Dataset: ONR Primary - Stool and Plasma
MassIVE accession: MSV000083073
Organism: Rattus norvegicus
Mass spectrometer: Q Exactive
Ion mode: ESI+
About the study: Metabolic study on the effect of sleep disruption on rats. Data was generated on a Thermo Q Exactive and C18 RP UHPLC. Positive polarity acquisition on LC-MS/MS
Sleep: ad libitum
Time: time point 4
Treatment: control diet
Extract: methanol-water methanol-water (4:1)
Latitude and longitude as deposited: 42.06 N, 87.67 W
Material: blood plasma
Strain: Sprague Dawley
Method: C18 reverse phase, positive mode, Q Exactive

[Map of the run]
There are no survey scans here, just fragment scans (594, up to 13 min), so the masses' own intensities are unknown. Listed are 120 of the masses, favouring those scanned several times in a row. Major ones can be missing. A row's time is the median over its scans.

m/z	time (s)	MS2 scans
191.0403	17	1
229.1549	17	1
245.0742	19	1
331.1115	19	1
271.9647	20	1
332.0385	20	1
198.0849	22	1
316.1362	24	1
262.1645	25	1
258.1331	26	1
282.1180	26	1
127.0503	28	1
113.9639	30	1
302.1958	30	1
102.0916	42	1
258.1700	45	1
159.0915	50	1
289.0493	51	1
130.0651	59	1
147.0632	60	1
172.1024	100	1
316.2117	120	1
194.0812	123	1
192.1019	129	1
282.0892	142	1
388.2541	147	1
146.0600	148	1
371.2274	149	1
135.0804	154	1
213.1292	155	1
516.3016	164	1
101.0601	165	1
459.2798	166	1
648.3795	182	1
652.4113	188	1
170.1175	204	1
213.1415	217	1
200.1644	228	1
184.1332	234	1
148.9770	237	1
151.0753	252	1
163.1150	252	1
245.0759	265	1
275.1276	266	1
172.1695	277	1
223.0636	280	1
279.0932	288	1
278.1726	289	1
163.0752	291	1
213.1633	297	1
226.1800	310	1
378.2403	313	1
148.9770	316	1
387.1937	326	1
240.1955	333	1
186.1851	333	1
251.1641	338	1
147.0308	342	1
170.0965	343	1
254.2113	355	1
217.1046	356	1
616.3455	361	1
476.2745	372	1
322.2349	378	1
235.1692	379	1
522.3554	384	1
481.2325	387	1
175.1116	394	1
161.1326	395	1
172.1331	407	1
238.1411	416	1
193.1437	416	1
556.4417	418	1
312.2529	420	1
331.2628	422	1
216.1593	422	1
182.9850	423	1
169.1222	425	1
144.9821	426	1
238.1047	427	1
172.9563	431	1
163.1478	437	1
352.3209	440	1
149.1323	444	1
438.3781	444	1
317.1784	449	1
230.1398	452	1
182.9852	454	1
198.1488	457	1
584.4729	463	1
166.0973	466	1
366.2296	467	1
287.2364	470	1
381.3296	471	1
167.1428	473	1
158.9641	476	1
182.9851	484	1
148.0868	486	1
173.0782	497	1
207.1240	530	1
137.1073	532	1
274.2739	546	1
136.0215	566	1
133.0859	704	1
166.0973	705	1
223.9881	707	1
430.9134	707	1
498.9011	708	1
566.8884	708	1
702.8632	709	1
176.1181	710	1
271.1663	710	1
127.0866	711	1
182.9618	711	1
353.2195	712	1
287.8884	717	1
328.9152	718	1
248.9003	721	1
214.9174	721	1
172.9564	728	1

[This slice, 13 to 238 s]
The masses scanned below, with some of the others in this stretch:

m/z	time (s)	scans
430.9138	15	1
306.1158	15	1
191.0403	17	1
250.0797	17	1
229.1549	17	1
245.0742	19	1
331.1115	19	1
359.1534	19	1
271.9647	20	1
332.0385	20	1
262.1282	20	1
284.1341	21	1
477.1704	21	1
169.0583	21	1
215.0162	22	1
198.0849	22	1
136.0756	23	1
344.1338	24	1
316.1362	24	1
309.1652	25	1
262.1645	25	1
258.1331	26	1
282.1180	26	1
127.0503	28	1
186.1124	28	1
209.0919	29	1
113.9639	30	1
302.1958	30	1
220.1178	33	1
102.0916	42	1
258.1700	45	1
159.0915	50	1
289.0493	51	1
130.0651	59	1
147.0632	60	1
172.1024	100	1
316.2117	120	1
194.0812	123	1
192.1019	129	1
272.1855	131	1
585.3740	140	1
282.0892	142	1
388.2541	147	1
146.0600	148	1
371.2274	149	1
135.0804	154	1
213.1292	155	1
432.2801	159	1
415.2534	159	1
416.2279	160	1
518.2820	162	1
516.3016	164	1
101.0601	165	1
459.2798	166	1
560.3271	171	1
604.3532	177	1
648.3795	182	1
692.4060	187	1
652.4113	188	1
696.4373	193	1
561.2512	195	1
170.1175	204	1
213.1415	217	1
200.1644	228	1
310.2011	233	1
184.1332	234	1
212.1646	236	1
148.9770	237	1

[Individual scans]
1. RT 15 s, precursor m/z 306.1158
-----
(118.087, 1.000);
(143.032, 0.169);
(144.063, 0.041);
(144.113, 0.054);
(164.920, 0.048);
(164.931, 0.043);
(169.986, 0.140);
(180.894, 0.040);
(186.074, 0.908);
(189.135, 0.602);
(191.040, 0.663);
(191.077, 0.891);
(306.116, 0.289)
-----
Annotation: Low-mass fragments fit 144.113 C6H14N3O+, 118.087 C5H12NO2+.

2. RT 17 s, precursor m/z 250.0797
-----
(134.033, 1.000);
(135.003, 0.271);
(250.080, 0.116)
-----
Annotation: Tentatively Deoxycytidine, N=c1ccn(C2CC(O)C(CO)O2)c(O)n1 or a related isomer (C9H13N3O4, [M+Na]+). (p = 0.56).
Peak assignments:
  134.033: C4H5N3NaO+
  250.080: precursor
Structure candidates for C9H13N3O4 [M+Na]+, most likely first:
  0.49 Deoxycytidine, N=c1ccn(C2CC(O)C(CO)O2)c(O)n1
  0.51 something else

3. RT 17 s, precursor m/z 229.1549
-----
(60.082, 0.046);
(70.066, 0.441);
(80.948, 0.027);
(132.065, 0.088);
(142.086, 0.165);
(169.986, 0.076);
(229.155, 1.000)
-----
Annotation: Ion formula C11H21N2O3+; adduct and structure open. (p = 0.99).
Peak assignments:
  60.082: C3H10N+
  70.066: C4H8N+
  132.065: C5H10NO3+
  142.086: C7H12NO2+
  229.155: precursor

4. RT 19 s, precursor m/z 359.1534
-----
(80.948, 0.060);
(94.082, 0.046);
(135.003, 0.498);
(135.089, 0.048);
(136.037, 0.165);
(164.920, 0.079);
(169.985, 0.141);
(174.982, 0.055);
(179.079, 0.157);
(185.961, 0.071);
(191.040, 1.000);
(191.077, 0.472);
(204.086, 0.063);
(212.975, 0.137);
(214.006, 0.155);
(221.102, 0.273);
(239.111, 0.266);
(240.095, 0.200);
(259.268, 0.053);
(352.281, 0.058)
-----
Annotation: Likely formula C12H24N4O7 ([M+Na]+, ion C12H24N4NaO7+). This ion alone may not settle the call. (p = 0.92).
Peak assignments:
  135.003: C2H3N2O5+
  135.089: C6H12N2Na+
  136.037: C5H7NNaO2+
  179.079: C7H12N2NaO2+
  191.077: C5H11N4O4+

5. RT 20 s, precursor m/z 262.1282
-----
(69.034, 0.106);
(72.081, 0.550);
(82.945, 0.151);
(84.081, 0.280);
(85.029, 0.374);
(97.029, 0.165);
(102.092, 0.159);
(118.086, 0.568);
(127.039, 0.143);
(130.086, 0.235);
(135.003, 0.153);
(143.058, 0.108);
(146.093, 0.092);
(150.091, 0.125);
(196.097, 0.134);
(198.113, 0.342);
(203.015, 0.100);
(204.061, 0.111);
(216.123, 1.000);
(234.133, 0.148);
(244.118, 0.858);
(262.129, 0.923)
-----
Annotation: Tentative composition C11H20NO6+. (p = 0.76).
Peak assignments:
  69.034: C4H5O+
  72.081: C4H10N+
  84.081: C5H10N+
  85.029: C4H5O2+
  97.029: C5H5O2+
  102.092: C5H12NO+
  118.086: C5H12NO2+
  127.039: C6H7O3+
  130.086: C6H12NO2+
  150.091: C9H12NO+
  196.097: C10H14NO3+
  198.113: C10H16NO3+
  216.123: C10H18NO4+
  234.133: C10H20NO5+
  244.118: C11H18NO5+
  262.129: precursor
Structure candidates for C11H21NO7 [M+H-H2O]+, most likely first:
  0.18 N-(1-Deoxy-1-fructosyl)valine, CC(C)C(NCC1(O)OC(CO)C(O)C1O)C(=O)O
  0.06 CC(C)C(NCC(=O)C(O)C(O)C(O)CO)C(=O)O
  0.76 something else

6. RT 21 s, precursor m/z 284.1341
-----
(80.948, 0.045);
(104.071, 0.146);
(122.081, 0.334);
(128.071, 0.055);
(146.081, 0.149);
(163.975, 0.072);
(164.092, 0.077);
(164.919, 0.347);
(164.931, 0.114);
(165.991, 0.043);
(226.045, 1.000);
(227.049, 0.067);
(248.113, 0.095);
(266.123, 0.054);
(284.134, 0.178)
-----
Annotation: Tentative composition C10H22NO8+. This ion alone may not settle the call. Some main peaks are unassigned, so the spectrum may be mixed.

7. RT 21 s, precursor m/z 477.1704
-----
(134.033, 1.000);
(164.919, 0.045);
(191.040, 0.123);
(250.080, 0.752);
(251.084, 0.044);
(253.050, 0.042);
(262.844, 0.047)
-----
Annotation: Comes out with scan 2, and together they fit one molecule, C9H13N3O4, as [M+Na]+ there and [2M+Na]+ here. That would make the ion C18H26N6NaO8+.
Peak assignments:
  134.033: C4H5N3NaO+

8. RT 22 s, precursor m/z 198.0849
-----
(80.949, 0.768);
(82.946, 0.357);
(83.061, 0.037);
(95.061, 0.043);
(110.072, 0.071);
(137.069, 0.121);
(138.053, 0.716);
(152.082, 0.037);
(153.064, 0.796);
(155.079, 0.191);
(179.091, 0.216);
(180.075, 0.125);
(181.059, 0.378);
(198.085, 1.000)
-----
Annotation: Citrulline, NC(=O)NCCCC(N)C(=O)O; C6H13N3O3, [M+Na]+. No standard was run. (p = 0.95).
Peak assignments:
  83.061: C4H7N2+
  95.061: C5H7N2+
  110.072: C5H8N3+
  137.069: C5H10N2NaO+
  138.053: C5H9NNaO2+
  153.064: C5H10N2NaO2+
  155.079: C5H12N2NaO2+
  180.075: C6H11N3NaO2+
  181.059: C6H10N2NaO3+
  198.085: precursor
Structure candidates for C6H13N3O3 [M+Na]+, most likely first:
  0.95 Citrulline, NC(=O)NCCCC(N)C(=O)O
  0.05 something else

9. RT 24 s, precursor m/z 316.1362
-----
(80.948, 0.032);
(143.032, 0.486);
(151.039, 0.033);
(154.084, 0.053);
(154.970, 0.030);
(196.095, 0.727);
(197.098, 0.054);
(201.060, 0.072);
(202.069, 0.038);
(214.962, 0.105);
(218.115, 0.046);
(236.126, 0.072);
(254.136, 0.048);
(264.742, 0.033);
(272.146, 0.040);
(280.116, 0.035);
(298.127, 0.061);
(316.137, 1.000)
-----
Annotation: Likely formula C12H23NO7 ([M+Na]+, ion C12H23NNaO7+). (p = 0.97).
Peak assignments:
  143.032: C4H8NaO4+
  151.039: C8H7O3+
  154.084: C6H13NNaO2+
  196.095: C8H15NNaO3+
  202.069: C6H13NNaO5+
  236.126: C11H19NNaO3+
  298.127: C12H21NNaO6+
  316.137: precursor
Structure candidates for C12H23NO7 [M+Na]+, most likely first:
  0.13 CCC(C)C(NC(C=O)C(O)C(O)C(O)CO)C(=O)O (in silico)
  0.13 CC(C)CC(NC(C=O)C(O)C(O)C(O)CO)C(=O)O
  0.03 CC(C)CC(NC1OC(CO)C(O)C(O)C1O)C(=O)O
  0.71 something else

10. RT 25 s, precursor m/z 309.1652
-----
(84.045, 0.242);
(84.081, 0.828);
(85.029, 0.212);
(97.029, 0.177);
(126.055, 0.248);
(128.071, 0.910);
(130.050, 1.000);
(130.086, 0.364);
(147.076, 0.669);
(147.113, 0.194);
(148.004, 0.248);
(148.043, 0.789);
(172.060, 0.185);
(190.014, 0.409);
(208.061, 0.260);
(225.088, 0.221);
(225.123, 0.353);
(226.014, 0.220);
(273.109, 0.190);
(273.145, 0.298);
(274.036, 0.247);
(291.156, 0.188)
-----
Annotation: Likely formula C12H24N2O7 ([M+H]+, ion C12H25N2O7+). (p = 0.97).
Peak assignments:
  84.045: C4H6NO+
  84.081: C5H10N+
  85.029: C4H5O2+
  97.029: C5H5O2+
  126.055: C6H8NO2+
  128.071: C6H10NO2+
  130.050: C5H8NO3+
  130.086: C6H12NO2+
  147.076: C5H11N2O3+
  147.113: C6H15N2O2+
  225.088: C10H13N2O4+
  225.123: C11H17N2O3+
  273.145: C12H21N2O5+
  291.156: C12H23N2O6+
Structure candidates for C12H24N2O7 [M+H]+, most likely first:
  0.31 fructosyl-lysine, NC(CCCCNCC(=O)C(O)C(O)C(O)CO)C(=O)O
  0.05 NCCCCC(NCC1(O)OC(CO)C(O)C1O)C(=O)O
  0.05 NCCCCC(NCC(=O)C(O)C(O)C(O)CO)C(=O)O
  0.59 something else

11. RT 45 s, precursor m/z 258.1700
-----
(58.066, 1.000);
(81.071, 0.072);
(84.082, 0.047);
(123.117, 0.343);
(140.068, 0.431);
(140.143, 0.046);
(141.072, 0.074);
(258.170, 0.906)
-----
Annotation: Likely formula C13H23NO4 ([M+H]+, ion C13H24NO4+). (p = 0.88).
Peak assignments:
  58.066: C3H8N+
  81.071: C6H9+
  84.082: C5H10N+
  123.117: C9H15+
  140.143: C9H18N+
  258.170: precursor
Structure candidates for C13H23NO4 [M+H]+, most likely first:
  0.45 4-oxo-4-(2,2,6,6-tetramethylpiperidin-4-yl)oxybutanoic acid, CC1(C)CC(OC(=O)CCC(=O)O)CC(C)(C)N1
  0.08 COC(=O)CC(=O)OC1CC(C)(C)NC(C)(C)C1
  0.47 something else

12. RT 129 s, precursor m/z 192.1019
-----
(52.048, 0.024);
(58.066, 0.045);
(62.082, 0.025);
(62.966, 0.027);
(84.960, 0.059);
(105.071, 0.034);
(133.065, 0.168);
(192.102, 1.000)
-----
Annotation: Ion formula C11H14NO2+; adduct and structure open. (p = 0.95).
Peak assignments:
  58.066: C3H8N+
  105.071: C8H9+
  133.065: C9H9O+
  192.102: precursor

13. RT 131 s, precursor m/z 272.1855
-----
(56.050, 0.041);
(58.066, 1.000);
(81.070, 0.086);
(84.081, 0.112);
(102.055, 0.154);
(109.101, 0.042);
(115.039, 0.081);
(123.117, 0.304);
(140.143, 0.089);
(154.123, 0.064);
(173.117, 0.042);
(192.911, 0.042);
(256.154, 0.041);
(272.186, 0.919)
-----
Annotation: Likely formula C14H25NO4 ([M+H]+, ion C14H26NO4+). (p = 0.94). Class: Fatty Acyls.
Peak assignments:
  56.050: C3H6N+
  58.066: C3H8N+
  81.070: C6H9+
  84.081: C5H10N+
  102.055: C4H8NO2+
  109.101: C8H13+
  115.039: C5H7O3+
  123.117: C9H15+
  140.143: C9H18N+
  154.123: C9H16NO+
  173.117: C9H17O3+
  256.154: C13H22NO4+
  272.186: precursor
Structure candidates for C14H25NO4 [M+H]+, most likely first:
  0.25 COC(=O)CCC(=O)OC1CC(C)(C)NC(C)(C)C1
  0.23 CC1(C)CC(OC(=O)CCCC(=O)O)CC(C)(C)N1
  0.04 CC(CC(=O)OC1CC(C)(C)NC(C)(C)C1)C(=O)O
  0.48 something else

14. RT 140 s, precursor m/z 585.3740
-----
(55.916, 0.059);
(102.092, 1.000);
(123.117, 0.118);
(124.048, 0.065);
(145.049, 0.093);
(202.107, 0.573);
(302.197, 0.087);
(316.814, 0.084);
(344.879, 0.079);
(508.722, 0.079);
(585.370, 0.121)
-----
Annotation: Low-mass fragments fit 123.117 C9H15+, 102.092 C5H12NO+.

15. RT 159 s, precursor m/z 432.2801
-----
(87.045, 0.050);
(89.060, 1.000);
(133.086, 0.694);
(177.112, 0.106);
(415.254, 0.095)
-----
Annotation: [M+NH4]+ of C18H38O10, probably Nonaethylene glycol, OCCOCCOCCOCCOCCOCCOCCOCCOCCO. (p = 0.88).
Peak assignments:
  87.045: C4H7O2+
  89.060: C4H9O2+
  133.086: C6H13O3+
  177.112: C8H17O4+
  415.254: C18H39O10+
Structure candidates for C18H38O10 [M+NH4]+, most likely first:
  0.88 Nonaethylene glycol, OCCOCCOCCOCCOCCOCCOCCOCCOCCO
  0.12 something else

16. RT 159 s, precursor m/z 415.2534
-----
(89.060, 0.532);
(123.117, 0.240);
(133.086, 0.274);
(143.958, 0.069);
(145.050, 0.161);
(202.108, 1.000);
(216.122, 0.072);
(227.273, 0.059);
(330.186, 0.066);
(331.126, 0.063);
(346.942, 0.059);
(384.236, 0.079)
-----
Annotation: Comes out with scan 15, and together they fit one molecule, C18H38O10, as [M+NH4]+ there and [M+H]+ here. That would make the ion C18H39O10+.
Peak assignments:
  89.060: C4H9O2+
  123.117: C9H15+
  133.086: C6H13O3+
  145.050: C6H9O4+

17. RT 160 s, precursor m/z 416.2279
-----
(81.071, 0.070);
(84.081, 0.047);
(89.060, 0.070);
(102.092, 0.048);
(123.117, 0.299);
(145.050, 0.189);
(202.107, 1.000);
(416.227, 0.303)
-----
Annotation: Likely formula C20H33NO8 ([M+H]+, ion C20H34NO8+). (p = 0.91).
Peak assignments:
  81.071: C6H9+
  84.081: C5H10N+
  89.060: C4H9O2+
  102.092: C5H12NO+
  123.117: C9H15+
  145.050: C6H9O4+
  202.107: C9H16NO4+
  416.227: precursor
Structure candidates for C20H33NO8 [M+H]+, most likely first:
  0.21 COC(=O)CCC(=O)OC1CC(C)(C)N(CCOC(=O)CCC(=O)O)C(C)(C)C1 (in silico)
  0.79 something else

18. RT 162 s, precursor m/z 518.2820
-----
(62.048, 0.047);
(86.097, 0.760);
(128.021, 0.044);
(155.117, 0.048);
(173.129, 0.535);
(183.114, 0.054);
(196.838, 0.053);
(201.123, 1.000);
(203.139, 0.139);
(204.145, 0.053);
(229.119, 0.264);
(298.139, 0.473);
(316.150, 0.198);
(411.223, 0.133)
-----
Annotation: Likely formula C22H39N5O9 ([M+H]+, ion C22H40N5O9+). (p = 0.99).
Peak assignments:
  86.097: C5H12N+
  173.129: C8H17N2O2+
  183.114: C9H15N2O2+
  201.123: C9H17N2O3+
  203.139: C9H19N2O3+
  229.119: C10H17N2O4+

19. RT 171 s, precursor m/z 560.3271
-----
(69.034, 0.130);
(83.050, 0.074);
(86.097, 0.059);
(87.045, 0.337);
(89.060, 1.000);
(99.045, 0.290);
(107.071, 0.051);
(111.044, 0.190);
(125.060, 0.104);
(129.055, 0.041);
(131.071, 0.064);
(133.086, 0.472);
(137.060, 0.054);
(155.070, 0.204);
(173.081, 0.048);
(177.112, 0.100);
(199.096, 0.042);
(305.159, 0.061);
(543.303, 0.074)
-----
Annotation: Likely formula C24H46O13 ([M+NH4]+, ion C24H50NO13+). (p = 0.98).
Peak assignments:
  69.034: C4H5O+
  83.050: C5H7O+
  87.045: C4H7O2+
  89.060: C4H9O2+
  99.045: C5H7O2+
  107.071: C4H11O3+
  111.044: C6H7O2+
  125.060: C7H9O2+
  129.055: C6H9O3+
  131.071: C6H11O3+
  133.086: C6H13O3+
  137.060: C8H9O2+
  155.070: C8H11O3+
  173.081: C8H13O4+
  177.112: C8H17O4+
  199.096: C10H15O4+
  305.159: C14H25O7+
  543.303: C24H47O13+

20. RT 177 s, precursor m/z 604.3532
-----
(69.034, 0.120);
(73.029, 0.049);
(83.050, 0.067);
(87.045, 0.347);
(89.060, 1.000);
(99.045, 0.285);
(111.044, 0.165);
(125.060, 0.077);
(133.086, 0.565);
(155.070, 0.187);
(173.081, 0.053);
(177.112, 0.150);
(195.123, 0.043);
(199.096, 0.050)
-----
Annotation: Likely formula C26H50O14 ([M+NH4]+, ion C26H54NO14+). (p = 0.96).
Peak assignments:
  69.034: C4H5O+
  73.029: C3H5O2+
  83.050: C5H7O+
  87.045: C4H7O2+
  89.060: C4H9O2+
  99.045: C5H7O2+
  111.044: C6H7O2+
  125.060: C7H9O2+
  133.086: C6H13O3+
  155.070: C8H11O3+
  173.081: C8H13O4+
  177.112: C8H17O4+
  195.123: C8H19O5+
  199.096: C10H15O4+

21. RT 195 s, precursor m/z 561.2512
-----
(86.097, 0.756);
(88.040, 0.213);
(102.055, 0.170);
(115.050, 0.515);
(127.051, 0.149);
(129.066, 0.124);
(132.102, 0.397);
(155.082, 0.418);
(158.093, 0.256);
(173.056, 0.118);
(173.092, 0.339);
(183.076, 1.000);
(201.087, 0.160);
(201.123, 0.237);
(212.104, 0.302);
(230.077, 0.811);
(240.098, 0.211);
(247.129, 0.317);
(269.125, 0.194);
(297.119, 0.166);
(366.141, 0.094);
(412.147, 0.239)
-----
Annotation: Low-mass fragments fit 173.056 C6H9N2O4+, 158.093 C6H12N3O2+, 155.082 C7H11N2O2+, 132.102 C6H14NO2+, 127.051 C5H7N2O2+, 115.050 C4H7N2O2+, 102.055 C4H8NO2+, 88.040 C3H6NO2+, 86.097 C5H12N+. Possible markers: 86.097 (leucine or isoleucine immonium). Tentative formulas, best first: C22H37N6O11+, score 0.19.

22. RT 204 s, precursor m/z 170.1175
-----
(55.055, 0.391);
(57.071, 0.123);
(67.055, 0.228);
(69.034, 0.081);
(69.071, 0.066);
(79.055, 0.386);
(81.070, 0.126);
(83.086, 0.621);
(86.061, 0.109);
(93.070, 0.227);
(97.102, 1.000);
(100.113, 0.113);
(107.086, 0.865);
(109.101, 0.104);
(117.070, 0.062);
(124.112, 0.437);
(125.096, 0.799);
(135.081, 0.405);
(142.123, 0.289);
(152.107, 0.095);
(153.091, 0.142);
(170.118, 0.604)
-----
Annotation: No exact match. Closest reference: Azelaic acid, O=C(O)CCCCCCCC(=O)O ([M+H-H2O]+ 171.1016), shifted by -0.9840 (+HN -O). (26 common, 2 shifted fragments) Ion formula C9H16NO2+. Treat the relationship as a lead only.
Peak assignments:
  55.055: C4H7+
  67.055: C5H7+
  69.034: C4H5O+
  69.071: C5H9+
  79.055: C6H7+
  81.070: C6H9+
  83.086: C6H11+
  93.070: C7H9+
  97.102: C7H13+
  100.113: C6H14N+
  107.086: C8H11+
  124.112: C8H14N+
  125.096: C8H13O+
  135.081: C9H11O+
  152.107: C9H14NO+
  153.091: C9H13O2+
  170.118: precursor

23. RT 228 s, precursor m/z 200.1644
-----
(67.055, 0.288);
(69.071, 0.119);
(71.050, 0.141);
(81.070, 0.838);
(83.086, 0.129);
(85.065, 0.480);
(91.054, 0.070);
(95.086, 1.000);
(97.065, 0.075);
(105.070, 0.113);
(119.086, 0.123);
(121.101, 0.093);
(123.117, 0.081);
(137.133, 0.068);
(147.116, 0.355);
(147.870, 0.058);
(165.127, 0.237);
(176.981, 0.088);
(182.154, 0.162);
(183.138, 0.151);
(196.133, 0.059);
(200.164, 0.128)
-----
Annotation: Ion formula C11H22NO2+; adduct and structure open. (p = 0.96).
Peak assignments:
  67.055: C5H7+
  69.071: C5H9+
  71.050: C4H7O+
  81.070: C6H9+
  83.086: C6H11+
  85.065: C5H9O+
  91.054: C7H7+
  95.086: C7H11+
  97.065: C6H9O+
  105.070: C8H9+
  119.086: C9H11+
  121.101: C9H13+
  123.117: C9H15+
  137.133: C10H17+
  147.116: C11H15+
  165.127: C11H17O+
  182.154: C11H20NO+
  183.138: C11H19O2+
  200.164: precursor

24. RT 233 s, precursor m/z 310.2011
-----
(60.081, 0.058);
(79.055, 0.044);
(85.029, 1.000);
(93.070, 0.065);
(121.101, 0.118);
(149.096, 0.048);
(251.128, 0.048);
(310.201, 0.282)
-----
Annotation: [M+H]+ of CAR 10:3, C17H27NO4 (rule-based lipid annotation). The chain is known only by its carbons and double bonds.
Peak assignments:
  60.081: C3H10N+
  79.055: C6H7+
  85.029: C4H5O2+
  93.070: C7H9+
  121.101: C9H13+
  149.096: C10H13O+
  251.128: C14H19O4+
  310.201: precursor

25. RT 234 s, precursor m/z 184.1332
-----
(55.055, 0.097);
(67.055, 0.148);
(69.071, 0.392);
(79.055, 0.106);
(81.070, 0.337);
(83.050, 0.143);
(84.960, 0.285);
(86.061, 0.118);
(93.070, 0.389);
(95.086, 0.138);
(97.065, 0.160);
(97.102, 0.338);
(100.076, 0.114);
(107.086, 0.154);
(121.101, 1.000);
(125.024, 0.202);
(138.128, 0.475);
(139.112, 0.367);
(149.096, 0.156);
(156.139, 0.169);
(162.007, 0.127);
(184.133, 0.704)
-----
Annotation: Ion formula C10H18NO2+; adduct and structure open. (p = 1.00).
Peak assignments:
  55.055: C4H7+
  67.055: C5H7+
  69.071: C5H9+
  79.055: C6H7+
  81.070: C6H9+
  83.050: C5H7O+
  86.061: C4H8NO+
  93.070: C7H9+
  95.086: C7H11+
  97.065: C6H9O+
  97.102: C7H13+
  100.076: C5H10NO+
  107.086: C8H11+
  121.101: C9H13+
  138.128: C9H16N+
  139.112: C9H15O+
  149.096: C10H13O+
  156.139: C9H18NO+
  184.133: precursor
Structure candidates, most likely first:
  0.08 azacycloundecane-2,11-dione, O=C1CCCCCCCCC(=O)N1 as [M+H]+
  0.05 10-amino-10-oxodecanoic acid, NC(=O)CCCCCCCCC(=O)O as [M+H-H2O]+
  0.87 something else

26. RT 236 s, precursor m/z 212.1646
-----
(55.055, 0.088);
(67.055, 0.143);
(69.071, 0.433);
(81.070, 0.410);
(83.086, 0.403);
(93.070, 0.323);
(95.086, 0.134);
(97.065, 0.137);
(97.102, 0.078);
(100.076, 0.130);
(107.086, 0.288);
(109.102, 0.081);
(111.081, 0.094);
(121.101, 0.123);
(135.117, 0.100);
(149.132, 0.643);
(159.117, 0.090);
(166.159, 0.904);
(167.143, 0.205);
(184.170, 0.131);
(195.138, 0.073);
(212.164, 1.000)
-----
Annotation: Ion formula C12H22NO2+; adduct and structure open. (p = 1.00).
Peak assignments:
  55.055: C4H7+
  67.055: C5H7+
  69.071: C5H9+
  81.070: C6H9+
  83.086: C6H11+
  93.070: C7H9+
  95.086: C7H11+
  97.065: C6H9O+
  97.102: C7H13+
  100.076: C5H10NO+
  107.086: C8H11+
  109.102: C8H13+
  111.081: C7H11O+
  121.101: C9H13+
  135.117: C10H15+
  149.132: C11H17+
  159.117: C12H15+
  166.159: C11H20N+
  167.143: C11H19O+
  184.170: C11H22NO+
  195.138: C12H19O2+
  212.164: precursor
Structure candidates, most likely first:
  0.16 azacyclotridecane-2,13-dione, O=C1CCCCCCCCCCC(=O)N1 as [M+H]+
  0.09 12-amino-12-oxododecanoic acid, NC(=O)CCCCCCCCCCC(=O)O as [M+H-H2O]+ (in silico)
  0.75 something else

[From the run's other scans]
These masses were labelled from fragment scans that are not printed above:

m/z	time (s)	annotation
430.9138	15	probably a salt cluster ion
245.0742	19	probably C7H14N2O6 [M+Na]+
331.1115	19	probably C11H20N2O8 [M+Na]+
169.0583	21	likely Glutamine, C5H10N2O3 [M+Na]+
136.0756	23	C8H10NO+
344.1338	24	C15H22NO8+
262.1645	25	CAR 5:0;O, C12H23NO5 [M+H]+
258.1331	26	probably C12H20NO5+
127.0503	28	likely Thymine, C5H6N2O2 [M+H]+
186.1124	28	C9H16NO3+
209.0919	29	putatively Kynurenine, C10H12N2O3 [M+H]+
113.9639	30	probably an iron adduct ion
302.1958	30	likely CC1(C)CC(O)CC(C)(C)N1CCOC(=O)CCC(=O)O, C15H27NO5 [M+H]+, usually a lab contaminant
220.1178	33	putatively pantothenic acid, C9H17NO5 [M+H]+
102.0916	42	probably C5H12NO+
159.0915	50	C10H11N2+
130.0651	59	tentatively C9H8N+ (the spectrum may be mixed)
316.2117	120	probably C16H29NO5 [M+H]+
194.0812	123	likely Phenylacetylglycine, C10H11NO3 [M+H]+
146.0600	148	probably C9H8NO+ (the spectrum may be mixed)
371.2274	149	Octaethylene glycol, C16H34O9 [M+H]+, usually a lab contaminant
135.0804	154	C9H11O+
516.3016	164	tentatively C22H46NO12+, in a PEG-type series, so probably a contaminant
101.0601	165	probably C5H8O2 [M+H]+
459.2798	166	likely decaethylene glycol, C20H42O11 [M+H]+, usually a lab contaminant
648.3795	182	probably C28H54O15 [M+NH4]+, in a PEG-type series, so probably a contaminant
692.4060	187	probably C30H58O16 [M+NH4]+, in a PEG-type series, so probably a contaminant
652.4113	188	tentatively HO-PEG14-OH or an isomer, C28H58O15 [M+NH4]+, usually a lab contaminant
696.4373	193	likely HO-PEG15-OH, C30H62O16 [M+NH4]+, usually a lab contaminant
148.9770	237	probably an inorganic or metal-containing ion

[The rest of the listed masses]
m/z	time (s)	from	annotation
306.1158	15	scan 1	unlabelled
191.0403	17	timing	probably [M+2Na-H]+ of the molecule that gives 169.0583 (likely Glutamine)
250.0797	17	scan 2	tentatively Deoxycytidine or an isomer, C9H13N3O4 [M+Na]+
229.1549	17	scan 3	C11H21N2O3+
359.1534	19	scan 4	probably C12H24N4O7 [M+Na]+
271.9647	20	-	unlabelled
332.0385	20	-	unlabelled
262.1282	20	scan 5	tentatively C11H20NO6+
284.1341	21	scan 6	tentatively C10H22NO8+ (the spectrum may be mixed)
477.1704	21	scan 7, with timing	probably [2M+Na]+ of the molecule that gives 250.0797 (tentatively Deoxycytidine or an isomer)
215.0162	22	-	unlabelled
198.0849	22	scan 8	Citrulline, C6H13N3O3 [M+Na]+
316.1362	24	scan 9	probably C12H23NO7 [M+Na]+
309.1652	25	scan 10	probably C12H24N2O7 [M+H]+
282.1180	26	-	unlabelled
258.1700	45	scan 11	probably C13H23NO4 [M+H]+
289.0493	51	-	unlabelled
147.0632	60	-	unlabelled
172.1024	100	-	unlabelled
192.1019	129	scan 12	C11H14NO2+
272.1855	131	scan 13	probably C14H25NO4 [M+H]+
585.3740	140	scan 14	unlabelled
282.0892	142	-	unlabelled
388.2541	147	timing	probably [M+NH4]+ of the molecule that gives 371.2274 (Octaethylene glycol), usually a lab contaminant
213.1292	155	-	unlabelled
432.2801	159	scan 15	likely Nonaethylene glycol, C18H38O10 [M+NH4]+, usually a lab contaminant
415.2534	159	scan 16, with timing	probably [M+H]+ of the molecule that gives 432.2801 (likely Nonaethylene glycol), usually a lab contaminant
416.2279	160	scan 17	probably C20H33NO8 [M+H]+
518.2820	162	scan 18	probably C22H39N5O9 [M+H]+
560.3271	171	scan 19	probably C24H46O13 [M+NH4]+, in a PEG-type series, so probably a contaminant
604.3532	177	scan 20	probably C26H50O14 [M+NH4]+, in a PEG-type series, so probably a contaminant
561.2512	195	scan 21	unlabelled
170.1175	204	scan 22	C9H16NO2+
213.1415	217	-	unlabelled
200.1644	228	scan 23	C11H22NO2+
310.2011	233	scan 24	CAR 10:3, C17H27NO4 [M+H]+
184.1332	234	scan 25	C10H18NO2+
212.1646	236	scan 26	C12H22NO2+

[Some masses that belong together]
- At 17 s, 2 masses probably come from one molecule, tentatively Deoxycytidine or an isomer (C9H13N3O4): 250.0797 [M+Na]+ and 477.1704 [2M+Na]+.
- At 21 s, 2 masses probably come from one molecule, likely Glutamine (C5H10N2O3): 169.0583 [M+Na]+ and 191.0403 [M+2Na-H]+.
- At 149 s, 2 masses probably come from one molecule, Octaethylene glycol (C16H34O9), usually a lab contaminant: 371.2274 [M+H]+ and 388.2541 [M+NH4]+.
- At 159 s, 2 masses probably come from one molecule, likely Nonaethylene glycol (C18H38O10), usually a lab contaminant: 432.2801 [M+NH4]+ and 415.2534 [M+H]+.